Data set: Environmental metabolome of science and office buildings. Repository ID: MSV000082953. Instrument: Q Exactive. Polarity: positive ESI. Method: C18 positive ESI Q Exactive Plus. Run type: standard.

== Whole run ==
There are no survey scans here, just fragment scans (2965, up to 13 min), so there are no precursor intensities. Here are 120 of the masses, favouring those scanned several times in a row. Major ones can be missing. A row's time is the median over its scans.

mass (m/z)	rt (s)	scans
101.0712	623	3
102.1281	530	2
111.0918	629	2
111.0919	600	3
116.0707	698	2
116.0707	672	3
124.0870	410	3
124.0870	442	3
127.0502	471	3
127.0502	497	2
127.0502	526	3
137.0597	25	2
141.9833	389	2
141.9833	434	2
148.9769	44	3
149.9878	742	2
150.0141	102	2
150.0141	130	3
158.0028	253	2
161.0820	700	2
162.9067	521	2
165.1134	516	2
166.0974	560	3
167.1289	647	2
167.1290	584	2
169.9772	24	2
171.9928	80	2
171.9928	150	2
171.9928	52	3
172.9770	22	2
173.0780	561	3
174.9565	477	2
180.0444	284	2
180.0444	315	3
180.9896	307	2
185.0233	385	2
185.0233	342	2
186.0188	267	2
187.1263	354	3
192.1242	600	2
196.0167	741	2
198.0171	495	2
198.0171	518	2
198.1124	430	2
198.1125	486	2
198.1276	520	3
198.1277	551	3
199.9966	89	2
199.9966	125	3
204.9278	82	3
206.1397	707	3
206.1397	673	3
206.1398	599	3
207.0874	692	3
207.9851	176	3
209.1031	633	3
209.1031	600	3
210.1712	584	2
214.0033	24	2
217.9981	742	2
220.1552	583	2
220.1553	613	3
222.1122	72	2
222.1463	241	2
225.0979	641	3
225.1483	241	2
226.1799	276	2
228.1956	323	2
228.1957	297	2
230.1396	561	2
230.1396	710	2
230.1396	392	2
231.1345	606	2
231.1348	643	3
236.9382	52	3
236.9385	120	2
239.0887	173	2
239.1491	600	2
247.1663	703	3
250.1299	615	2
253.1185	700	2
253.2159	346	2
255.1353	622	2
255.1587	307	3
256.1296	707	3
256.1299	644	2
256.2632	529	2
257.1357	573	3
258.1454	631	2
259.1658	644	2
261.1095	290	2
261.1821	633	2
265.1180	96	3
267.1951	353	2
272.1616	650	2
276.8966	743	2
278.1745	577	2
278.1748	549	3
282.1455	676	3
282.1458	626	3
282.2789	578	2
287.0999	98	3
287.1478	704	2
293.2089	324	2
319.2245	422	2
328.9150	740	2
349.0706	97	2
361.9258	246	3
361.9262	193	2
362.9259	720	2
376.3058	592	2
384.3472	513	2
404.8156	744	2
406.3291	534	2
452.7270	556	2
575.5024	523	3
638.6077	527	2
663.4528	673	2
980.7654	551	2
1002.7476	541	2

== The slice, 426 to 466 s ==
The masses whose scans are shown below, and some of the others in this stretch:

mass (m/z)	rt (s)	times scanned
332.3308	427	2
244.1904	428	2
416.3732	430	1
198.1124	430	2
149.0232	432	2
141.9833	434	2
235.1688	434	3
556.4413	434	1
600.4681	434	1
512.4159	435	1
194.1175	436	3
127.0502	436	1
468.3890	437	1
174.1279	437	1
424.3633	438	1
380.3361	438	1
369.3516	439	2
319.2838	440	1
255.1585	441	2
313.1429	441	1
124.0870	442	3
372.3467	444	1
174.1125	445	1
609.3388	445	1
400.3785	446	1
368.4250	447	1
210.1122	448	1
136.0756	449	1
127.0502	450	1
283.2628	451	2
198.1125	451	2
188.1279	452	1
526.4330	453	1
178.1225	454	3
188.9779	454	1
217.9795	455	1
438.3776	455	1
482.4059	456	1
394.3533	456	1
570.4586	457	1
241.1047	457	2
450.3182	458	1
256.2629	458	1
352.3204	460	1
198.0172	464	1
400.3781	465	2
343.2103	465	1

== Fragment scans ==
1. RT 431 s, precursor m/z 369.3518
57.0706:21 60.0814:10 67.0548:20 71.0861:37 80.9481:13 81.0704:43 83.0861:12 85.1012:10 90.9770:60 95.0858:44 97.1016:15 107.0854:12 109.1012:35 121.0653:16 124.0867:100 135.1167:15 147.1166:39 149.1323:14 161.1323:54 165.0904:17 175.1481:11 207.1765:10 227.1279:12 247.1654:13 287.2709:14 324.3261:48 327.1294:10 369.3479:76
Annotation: Best ion formula, uncertain: C27H45+.
Peak assignments:
369.3479: C27H45+ (precursor)
175.1481: C13H19+
161.1323: C12H17+
149.1323: C11H17+
147.1166: C11H15+
135.1167: C10H15+
109.1012: C8H13+
107.0854: C8H11+
97.1016: C7H13+
95.0858: C7H11+
85.1012: C6H13+
83.0861: C6H11+
81.0704: C6H9+
71.0861: C5H11+
67.0548: C5H7+
57.0706: C4H9+

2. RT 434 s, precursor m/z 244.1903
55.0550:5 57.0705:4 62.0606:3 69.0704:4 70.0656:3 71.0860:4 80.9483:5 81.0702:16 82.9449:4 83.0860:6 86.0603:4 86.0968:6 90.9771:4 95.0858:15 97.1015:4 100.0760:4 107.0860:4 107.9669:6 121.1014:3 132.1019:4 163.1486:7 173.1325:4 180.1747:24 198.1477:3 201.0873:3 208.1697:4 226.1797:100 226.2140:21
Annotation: C13H26NO3+; most likely C13H25NO3 as [M+H]+. No structure assigned.
Candidates for C13H25NO3 [M+H]+, with the chance of each:
CN(C)C(=O)CCCCCCCCCC(=O)O (in silico) 9%
N-Undecanoylglycine, CCCCCCCCCCC(=O)NCC(=O)O 4%
12-formamidododecanoic acid, O=CNCCCCCCCCCCCC(=O)O 4%
12-(methylamino)-12-oxododecanoic acid, CNC(=O)CCCCCCCCCCC(=O)O 3%
something else 80%
Peak assignments:
226.1797: C13H24NO2+ (loss of H2O)
208.1697: C13H22NO+ (loss of 2 H2O)
180.1747: C12H22N+ (loss of CH2O2 + H2O)
163.1486: C12H19+
95.0858: C7H11+
86.0968: C5H12N+
83.0860: C6H11+
81.0702: C6H9+
69.0704: C5H9+
55.0550: C4H7+

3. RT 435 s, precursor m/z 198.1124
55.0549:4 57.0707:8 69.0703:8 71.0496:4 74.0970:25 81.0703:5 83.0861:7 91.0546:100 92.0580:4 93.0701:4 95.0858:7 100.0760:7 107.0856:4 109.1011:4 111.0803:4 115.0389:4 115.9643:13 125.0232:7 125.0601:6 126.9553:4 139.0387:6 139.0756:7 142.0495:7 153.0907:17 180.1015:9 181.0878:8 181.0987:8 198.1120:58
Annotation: Ion formula C10H16NO3+; adduct and structure open.
Peak assignments:
198.1120: C10H16NO3+ (precursor)
180.1015: C10H14NO2+ (loss of H2O)
153.0907: C9H13O2+ (loss of CH3NO)
142.0495: C6H8NO3+ (loss of C4H8)
139.0756: C8H11O2+ (loss of C2H5NO)
139.0387: C7H7O3+ (loss of C3H9N)
125.0601: C7H9O2+ (loss of C3H7NO)
125.0232: C6H5O3+ (loss of C4H11N)
107.0856: C8H11+ (loss of C2H5NO3)
100.0760: C5H10NO+ (loss of C5H6O2)
95.0858: C7H11+
93.0701: C7H9+
91.0546: C7H7+
83.0861: C6H11+
81.0703: C6H9+
74.0970: C4H12N+
69.0703: C5H9+
57.0707: C4H9+

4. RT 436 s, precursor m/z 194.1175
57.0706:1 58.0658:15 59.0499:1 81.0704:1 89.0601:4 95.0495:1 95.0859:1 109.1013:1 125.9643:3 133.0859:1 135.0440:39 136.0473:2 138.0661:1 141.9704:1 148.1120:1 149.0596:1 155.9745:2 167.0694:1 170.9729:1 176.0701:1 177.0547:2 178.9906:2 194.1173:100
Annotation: Ion formula C11H16NO2+; adduct and structure open.
Peak assignments:
194.1173: C11H16NO2+ (precursor)
135.0440: C8H7O2+ (loss of C3H9N)
58.0658: C3H8N+

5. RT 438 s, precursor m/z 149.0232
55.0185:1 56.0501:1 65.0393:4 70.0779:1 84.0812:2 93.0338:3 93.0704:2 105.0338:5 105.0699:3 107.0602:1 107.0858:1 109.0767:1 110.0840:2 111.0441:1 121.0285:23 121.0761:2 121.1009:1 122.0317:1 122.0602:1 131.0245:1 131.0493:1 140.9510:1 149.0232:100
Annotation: Ion formula C8H5O3+; adduct and structure open. Possibly formed in the source.
Peak assignments:
149.0232: C8H5O3+ (precursor)
121.0285: C7H5O2+ (loss of CO)
105.0338: C7H5O+ (loss of CO2)
93.0338: C6H5O+ (loss of C2O2)
65.0393: C5H5+ (loss of C3O3)

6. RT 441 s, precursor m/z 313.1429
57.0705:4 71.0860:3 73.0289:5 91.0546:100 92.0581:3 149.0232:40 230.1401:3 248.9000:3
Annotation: Ion formula C19H21O4+; adduct and structure open. Class: Benzene and substituted derivatives.
Peak assignments:
149.0232: C8H5O3+
91.0546: C7H7+
73.0289: C3H5O2+

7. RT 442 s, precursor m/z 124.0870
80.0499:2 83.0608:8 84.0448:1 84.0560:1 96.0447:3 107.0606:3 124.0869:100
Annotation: Ion formula C6H10N3+; adduct and structure open.
Peak assignments:
124.0869: C6H10N3+ (precursor)
107.0606: C6H7N2+ (loss of NH3)
84.0560: C3H6N3+ (loss of C3H4)
83.0608: C4H7N2+ (loss of C2H3N)
80.0499: C5H6N+ (loss of CH4N2)

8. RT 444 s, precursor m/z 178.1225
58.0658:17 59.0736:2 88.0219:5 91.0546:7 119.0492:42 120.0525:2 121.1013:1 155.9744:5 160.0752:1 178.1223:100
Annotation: Ion formula C11H16NO+; adduct and structure open. Class: Benzene and substituted derivatives.
Candidates for C11H16NO [M]+, with the chance of each:
(3-formylphenyl)methyl-trimethylazanium, C[N+](C)(C)Cc1cccc(C=O)c1 34%
(2-formylphenyl)methyl-trimethylazanium, C[N+](C)(C)Cc1ccccc1C=O 27%
trimethyl(phenacyl)azanium, C[N+](C)(C)CC(=O)c1ccccc1 16%
(4-formylphenyl)methyl-trimethylazanium, C[N+](C)(C)Cc1ccc(C=O)cc1 4%
something else 19%
Peak assignments:
178.1223: C11H16NO+ (precursor)
119.0492: C8H7O+ (loss of C3H9N)
91.0546: C7H7+ (loss of C4H9NO)
58.0658: C3H8N+

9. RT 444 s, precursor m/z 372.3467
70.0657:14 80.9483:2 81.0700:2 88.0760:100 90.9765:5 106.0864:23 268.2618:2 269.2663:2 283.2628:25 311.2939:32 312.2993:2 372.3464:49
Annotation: Level 3: related to the [M+H]+ ion of Lauryl diethanolamide, CCCCCCCCCCCC(=O)N(CCO)CCO, with +C6H12 (+84.0939 Da). Formula C22H45NO3, [M+H]+. The formula is firmer than the structure.
Peak assignments:
372.3464: C22H46NO3+ (precursor)
311.2939: C20H39O2+ (loss of C2H7NO)
106.0864: C4H12NO2+
88.0760: C4H10NO+
81.0700: C6H9+
70.0657: C4H8N+

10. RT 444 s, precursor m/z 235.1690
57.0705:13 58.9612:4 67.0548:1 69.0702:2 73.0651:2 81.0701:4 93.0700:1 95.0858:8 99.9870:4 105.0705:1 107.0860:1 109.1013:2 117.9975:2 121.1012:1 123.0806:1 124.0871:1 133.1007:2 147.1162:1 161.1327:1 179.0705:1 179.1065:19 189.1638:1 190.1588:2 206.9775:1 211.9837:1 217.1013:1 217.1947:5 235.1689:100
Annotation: C15H23O2+; most likely C15H22O2 as [M+H]+. No structure assigned.
Candidates for C15H22O2 [M+H]+, with the chance of each:
3,5-Ditert-butyl-4-hydroxybenzaldehyde, CC(C)(C)c1cc(C=O)cc(C(C)(C)C)c1O 15%
3,5-Di-tert-butylbenzoic acid, CC(C)(C)c1cc(C(=O)O)cc(C(C)(C)C)c1 4%
something else 81%
Peak assignments:
235.1689: C15H23O2+ (precursor)
189.1638: C14H21+ (loss of CH2O2)
179.1065: C11H15O2+ (loss of C4H8)
161.1327: C12H17+ (loss of C3H6O2)
147.1162: C11H15+ (loss of C4H8O2)
133.1007: C10H13+
123.0806: C8H11O+
121.1012: C9H13+
109.1013: C8H13+
107.0860: C8H11+
105.0705: C8H9+
95.0858: C7H11+
93.0700: C7H9+
81.0701: C6H9+
73.0651: C4H9O+
69.0702: C5H9+
67.0548: C5H7+
57.0705: C4H9+

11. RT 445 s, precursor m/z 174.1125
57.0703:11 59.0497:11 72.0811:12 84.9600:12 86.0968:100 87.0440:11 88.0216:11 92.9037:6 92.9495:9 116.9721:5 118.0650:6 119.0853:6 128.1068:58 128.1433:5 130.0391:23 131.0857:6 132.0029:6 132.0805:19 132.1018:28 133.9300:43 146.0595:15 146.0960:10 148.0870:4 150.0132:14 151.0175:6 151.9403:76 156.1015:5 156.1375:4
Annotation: C8H16NO3+; most likely C8H15NO3 as [M+H]+. No structure assigned. Class: Carboxylic acids and derivatives.
Candidates for C8H15NO3 [M+H]+, with the chance of each:
N-acetyl-l-leucine, CC(=O)NC(CC(C)C)C(=O)O 15%
N-Acetyl-allo-isoleucine, CCC(C)C(NC(C)=O)C(=O)O 5%
something else 80%
Peak assignments:
156.1015: C8H14NO2+ (loss of H2O)
132.1018: C6H14NO2+ (loss of C2H2O)
128.1068: C7H14NO+ (loss of CH2O2)
87.0440: C4H7O2+ (loss of C4H9NO)
86.0968: C5H12N+ (loss of C3H4O3)
72.0811: C4H10N+
59.0497: C3H7O+
57.0703: C4H9+

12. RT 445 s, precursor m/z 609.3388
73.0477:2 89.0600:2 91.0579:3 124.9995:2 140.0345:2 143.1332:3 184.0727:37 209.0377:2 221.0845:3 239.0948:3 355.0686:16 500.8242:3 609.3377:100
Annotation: By mass alone: 140.0345 C6H6NO3+, 89.0600 C4H9O2+.

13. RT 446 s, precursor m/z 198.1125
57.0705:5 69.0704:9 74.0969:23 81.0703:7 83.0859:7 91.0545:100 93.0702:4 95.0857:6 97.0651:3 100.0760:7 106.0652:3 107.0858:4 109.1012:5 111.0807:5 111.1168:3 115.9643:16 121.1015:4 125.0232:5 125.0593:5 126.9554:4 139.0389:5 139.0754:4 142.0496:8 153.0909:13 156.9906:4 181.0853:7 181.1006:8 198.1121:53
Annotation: Ion formula C10H16NO3+; adduct and structure open.
Peak assignments:
198.1121: C10H16NO3+ (precursor)
181.0853: C10H13O3+ (loss of NH3)
153.0909: C9H13O2+ (loss of CH3NO)
142.0496: C6H8NO3+ (loss of C4H8)
139.0754: C8H11O2+ (loss of C2H5NO)
139.0389: C7H7O3+ (loss of C3H9N)
125.0593: C7H9O2+ (loss of C3H7NO)
125.0232: C6H5O3+ (loss of C4H11N)
111.0807: C7H11O+ (loss of C3H5NO2)
109.1012: C8H13+ (loss of C2H3NO3)
100.0760: C5H10NO+ (loss of C5H6O2)
95.0857: C7H11+
93.0702: C7H9+
91.0545: C7H7+
83.0859: C6H11+
81.0703: C6H9+
74.0969: C4H12N+
69.0704: C5H9+
57.0705: C4H9+

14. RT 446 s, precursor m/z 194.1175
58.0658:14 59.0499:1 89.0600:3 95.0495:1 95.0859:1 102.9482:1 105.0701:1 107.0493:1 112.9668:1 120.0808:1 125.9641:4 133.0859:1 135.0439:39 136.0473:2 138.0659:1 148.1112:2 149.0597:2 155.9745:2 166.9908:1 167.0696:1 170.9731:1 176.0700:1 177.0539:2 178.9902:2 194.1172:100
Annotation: Ion formula C11H16NO2+; adduct and structure open.
Peak assignments:
194.1172: C11H16NO2+ (precursor)
149.0597: C9H9O2+ (loss of C2H7N)
135.0439: C8H7O2+ (loss of C3H9N)
58.0658: C3H8N+

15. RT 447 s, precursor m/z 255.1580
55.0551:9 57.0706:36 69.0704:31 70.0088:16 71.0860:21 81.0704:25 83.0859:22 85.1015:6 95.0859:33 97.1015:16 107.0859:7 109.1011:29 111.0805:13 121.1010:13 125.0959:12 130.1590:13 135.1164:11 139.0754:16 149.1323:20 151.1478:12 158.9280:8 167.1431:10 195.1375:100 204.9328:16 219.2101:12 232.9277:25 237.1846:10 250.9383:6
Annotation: Ion formula C14H23O4+; adduct and structure open.
Peak assignments:
195.1375: C12H19O2+ (loss of C2H4O2)
167.1431: C11H19O+ (loss of C3H4O3)
151.1478: C11H19+
149.1323: C11H17+
139.0754: C8H11O2+
135.1164: C10H15+
125.0959: C8H13O+
121.1010: C9H13+
111.0805: C7H11O+
109.1011: C8H13+
107.0859: C8H11+
97.1015: C7H13+
95.0859: C7H11+
85.1015: C6H13+
83.0859: C6H11+
81.0704: C6H9+
71.0860: C5H11+
69.0704: C5H9+
57.0706: C4H9+
55.0551: C4H7+

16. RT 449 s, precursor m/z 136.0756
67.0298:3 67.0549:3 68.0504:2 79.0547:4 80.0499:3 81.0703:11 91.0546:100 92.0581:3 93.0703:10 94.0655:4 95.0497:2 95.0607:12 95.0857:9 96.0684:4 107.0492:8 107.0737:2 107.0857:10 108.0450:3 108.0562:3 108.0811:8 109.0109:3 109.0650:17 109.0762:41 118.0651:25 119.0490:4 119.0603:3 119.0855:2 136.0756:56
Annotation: Ion formula C8H10NO+; adduct and structure open.
Peak assignments:
136.0756: C8H10NO+ (precursor)
119.0490: C8H7O+ (loss of NH3)
118.0651: C8H8N+ (loss of H2O)
109.0650: C7H9O+ (loss of HCN)
108.0811: C7H10N+ (loss of CO)
107.0492: C7H7O+ (loss of CH3N)
94.0655: C6H8N+ (loss of C2H2O)
93.0703: C7H9+ (loss of HNCO)
91.0546: C7H7+ (loss of CH3NO)
81.0703: C6H9+ (loss of C2HNO)
79.0547: C6H7+ (loss of C2H3NO)

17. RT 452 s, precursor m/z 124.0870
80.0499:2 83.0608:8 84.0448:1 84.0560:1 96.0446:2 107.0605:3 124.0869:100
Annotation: Ion formula C6H10N3+; adduct and structure open.
Peak assignments:
124.0869: C6H10N3+ (precursor)
107.0605: C6H7N2+ (loss of NH3)
84.0560: C3H6N3+ (loss of C3H4)
83.0608: C4H7N2+ (loss of C2H3N)
80.0499: C5H6N+ (loss of CH4N2)

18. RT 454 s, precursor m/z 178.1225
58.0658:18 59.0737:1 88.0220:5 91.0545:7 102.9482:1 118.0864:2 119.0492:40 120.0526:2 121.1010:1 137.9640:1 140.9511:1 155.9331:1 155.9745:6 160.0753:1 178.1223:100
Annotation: Ion formula C11H16NO+; adduct and structure open.
Candidates for C11H16NO [M]+, with the chance of each:
(3-formylphenyl)methyl-trimethylazanium, C[N+](C)(C)Cc1cccc(C=O)c1 34%
(2-formylphenyl)methyl-trimethylazanium, C[N+](C)(C)Cc1ccccc1C=O 27%
trimethyl(phenacyl)azanium, C[N+](C)(C)CC(=O)c1ccccc1 16%
(4-formylphenyl)methyl-trimethylazanium, C[N+](C)(C)Cc1ccc(C=O)cc1 4%
something else 19%
Peak assignments:
178.1223: C11H16NO+ (precursor)
119.0492: C8H7O+ (loss of C3H9N)
91.0545: C7H7+ (loss of C4H9NO)
58.0658: C3H8N+

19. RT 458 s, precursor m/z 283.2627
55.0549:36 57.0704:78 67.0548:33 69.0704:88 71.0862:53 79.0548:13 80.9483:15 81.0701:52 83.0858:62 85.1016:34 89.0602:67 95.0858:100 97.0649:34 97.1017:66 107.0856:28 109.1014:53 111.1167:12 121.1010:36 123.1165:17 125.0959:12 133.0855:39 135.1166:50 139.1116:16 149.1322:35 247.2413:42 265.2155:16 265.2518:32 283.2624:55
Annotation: C18H35O2+; most likely C18H34O2 as [M+H]+. No structure assigned.
Peak assignments:
283.2624: C18H35O2+ (precursor)
265.2518: C18H33O+ (loss of H2O)
247.2413: C18H31+ (loss of 2 H2O)
149.1322: C11H17+
139.1116: C9H15O+
135.1166: C10H15+
125.0959: C8H13O+
123.1165: C9H15+
121.1010: C9H13+
111.1167: C8H15+
109.1014: C8H13+
107.0856: C8H11+
97.1017: C7H13+
97.0649: C6H9O+
95.0858: C7H11+
85.1016: C6H13+
83.0858: C6H11+
81.0701: C6H9+
79.0548: C6H7+
71.0862: C5H11+
69.0704: C5H9+
67.0548: C5H7+
57.0704: C4H9+
55.0549: C4H7+

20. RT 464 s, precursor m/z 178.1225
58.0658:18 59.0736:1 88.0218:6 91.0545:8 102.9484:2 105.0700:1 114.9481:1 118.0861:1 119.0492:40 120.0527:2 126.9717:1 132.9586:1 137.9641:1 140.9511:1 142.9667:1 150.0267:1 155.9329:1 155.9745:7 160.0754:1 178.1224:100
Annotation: Ion formula C11H16NO+; adduct and structure open.
Candidates for C11H16NO [M]+, with the chance of each:
trimethyl(phenacyl)azanium, C[N+](C)(C)CC(=O)c1ccccc1 23%
(3-formylphenyl)methyl-trimethylazanium, C[N+](C)(C)Cc1cccc(C=O)c1 18%
(2-formylphenyl)methyl-trimethylazanium, C[N+](C)(C)Cc1ccccc1C=O 17%
(4-formylphenyl)methyl-trimethylazanium, C[N+](C)(C)Cc1ccc(C=O)cc1 4%
something else 38%
Peak assignments:
178.1224: C11H16NO+ (precursor)
119.0492: C8H7O+ (loss of C3H9N)
91.0545: C7H7+ (loss of C4H9NO)
58.0658: C3H8N+

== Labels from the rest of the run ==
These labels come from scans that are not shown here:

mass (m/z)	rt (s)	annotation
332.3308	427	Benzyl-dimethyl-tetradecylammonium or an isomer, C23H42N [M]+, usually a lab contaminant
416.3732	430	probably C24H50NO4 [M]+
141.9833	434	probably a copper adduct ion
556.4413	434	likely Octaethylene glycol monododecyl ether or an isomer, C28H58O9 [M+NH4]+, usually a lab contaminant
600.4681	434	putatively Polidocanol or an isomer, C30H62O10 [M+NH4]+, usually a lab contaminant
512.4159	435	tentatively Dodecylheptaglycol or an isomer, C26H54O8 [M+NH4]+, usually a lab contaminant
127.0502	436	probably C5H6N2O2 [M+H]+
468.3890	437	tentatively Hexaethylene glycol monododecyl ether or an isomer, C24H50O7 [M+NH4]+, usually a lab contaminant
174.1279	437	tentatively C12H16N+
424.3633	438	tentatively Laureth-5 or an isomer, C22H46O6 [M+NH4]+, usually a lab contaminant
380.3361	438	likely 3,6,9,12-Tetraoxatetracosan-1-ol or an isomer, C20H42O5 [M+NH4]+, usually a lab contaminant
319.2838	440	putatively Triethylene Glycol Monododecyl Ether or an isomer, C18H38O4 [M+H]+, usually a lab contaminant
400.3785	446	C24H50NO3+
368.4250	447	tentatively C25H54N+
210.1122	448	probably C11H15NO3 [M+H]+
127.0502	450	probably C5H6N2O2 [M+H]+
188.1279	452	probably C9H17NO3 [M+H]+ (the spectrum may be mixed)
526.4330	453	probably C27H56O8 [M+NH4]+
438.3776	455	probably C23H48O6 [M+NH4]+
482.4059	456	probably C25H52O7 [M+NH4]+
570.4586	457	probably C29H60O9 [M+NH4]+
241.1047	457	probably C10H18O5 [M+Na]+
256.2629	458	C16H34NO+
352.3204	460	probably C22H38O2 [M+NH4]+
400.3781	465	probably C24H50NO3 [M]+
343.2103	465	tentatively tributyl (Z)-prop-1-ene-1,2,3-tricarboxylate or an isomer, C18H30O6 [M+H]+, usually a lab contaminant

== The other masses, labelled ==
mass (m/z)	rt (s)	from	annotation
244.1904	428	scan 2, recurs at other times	probably C13H25NO3 [M+H]+ (perhaps background, or a peak's tail)
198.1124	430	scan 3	C10H16NO3+
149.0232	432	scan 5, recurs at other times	C8H5O3+ (perhaps background, or a peak's tail)
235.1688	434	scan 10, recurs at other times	probably C15H22O2 [M+H]+ (perhaps background, or a peak's tail)
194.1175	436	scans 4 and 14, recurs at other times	C11H16NO2+ (perhaps background, or a peak's tail)
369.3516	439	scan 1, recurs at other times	tentatively C27H45+ (perhaps background, or a peak's tail)
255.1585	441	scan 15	C14H23O4+
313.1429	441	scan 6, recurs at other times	C19H21O4+ (perhaps background, or a peak's tail)
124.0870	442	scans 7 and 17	C6H10N3+
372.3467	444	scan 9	probably C22H45NO3 [M+H]+
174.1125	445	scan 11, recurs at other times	probably C8H15NO3 [M+H]+ (perhaps background, or a peak's tail)
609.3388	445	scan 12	unknown
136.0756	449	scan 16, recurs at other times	C8H10NO+ (perhaps background, or a peak's tail)
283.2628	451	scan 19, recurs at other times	probably C18H34O2 [M+H]+ (perhaps background, or a peak's tail)
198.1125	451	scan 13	C10H16NO3+
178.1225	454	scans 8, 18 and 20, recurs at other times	C11H16NO+ (perhaps background, or a peak's tail)
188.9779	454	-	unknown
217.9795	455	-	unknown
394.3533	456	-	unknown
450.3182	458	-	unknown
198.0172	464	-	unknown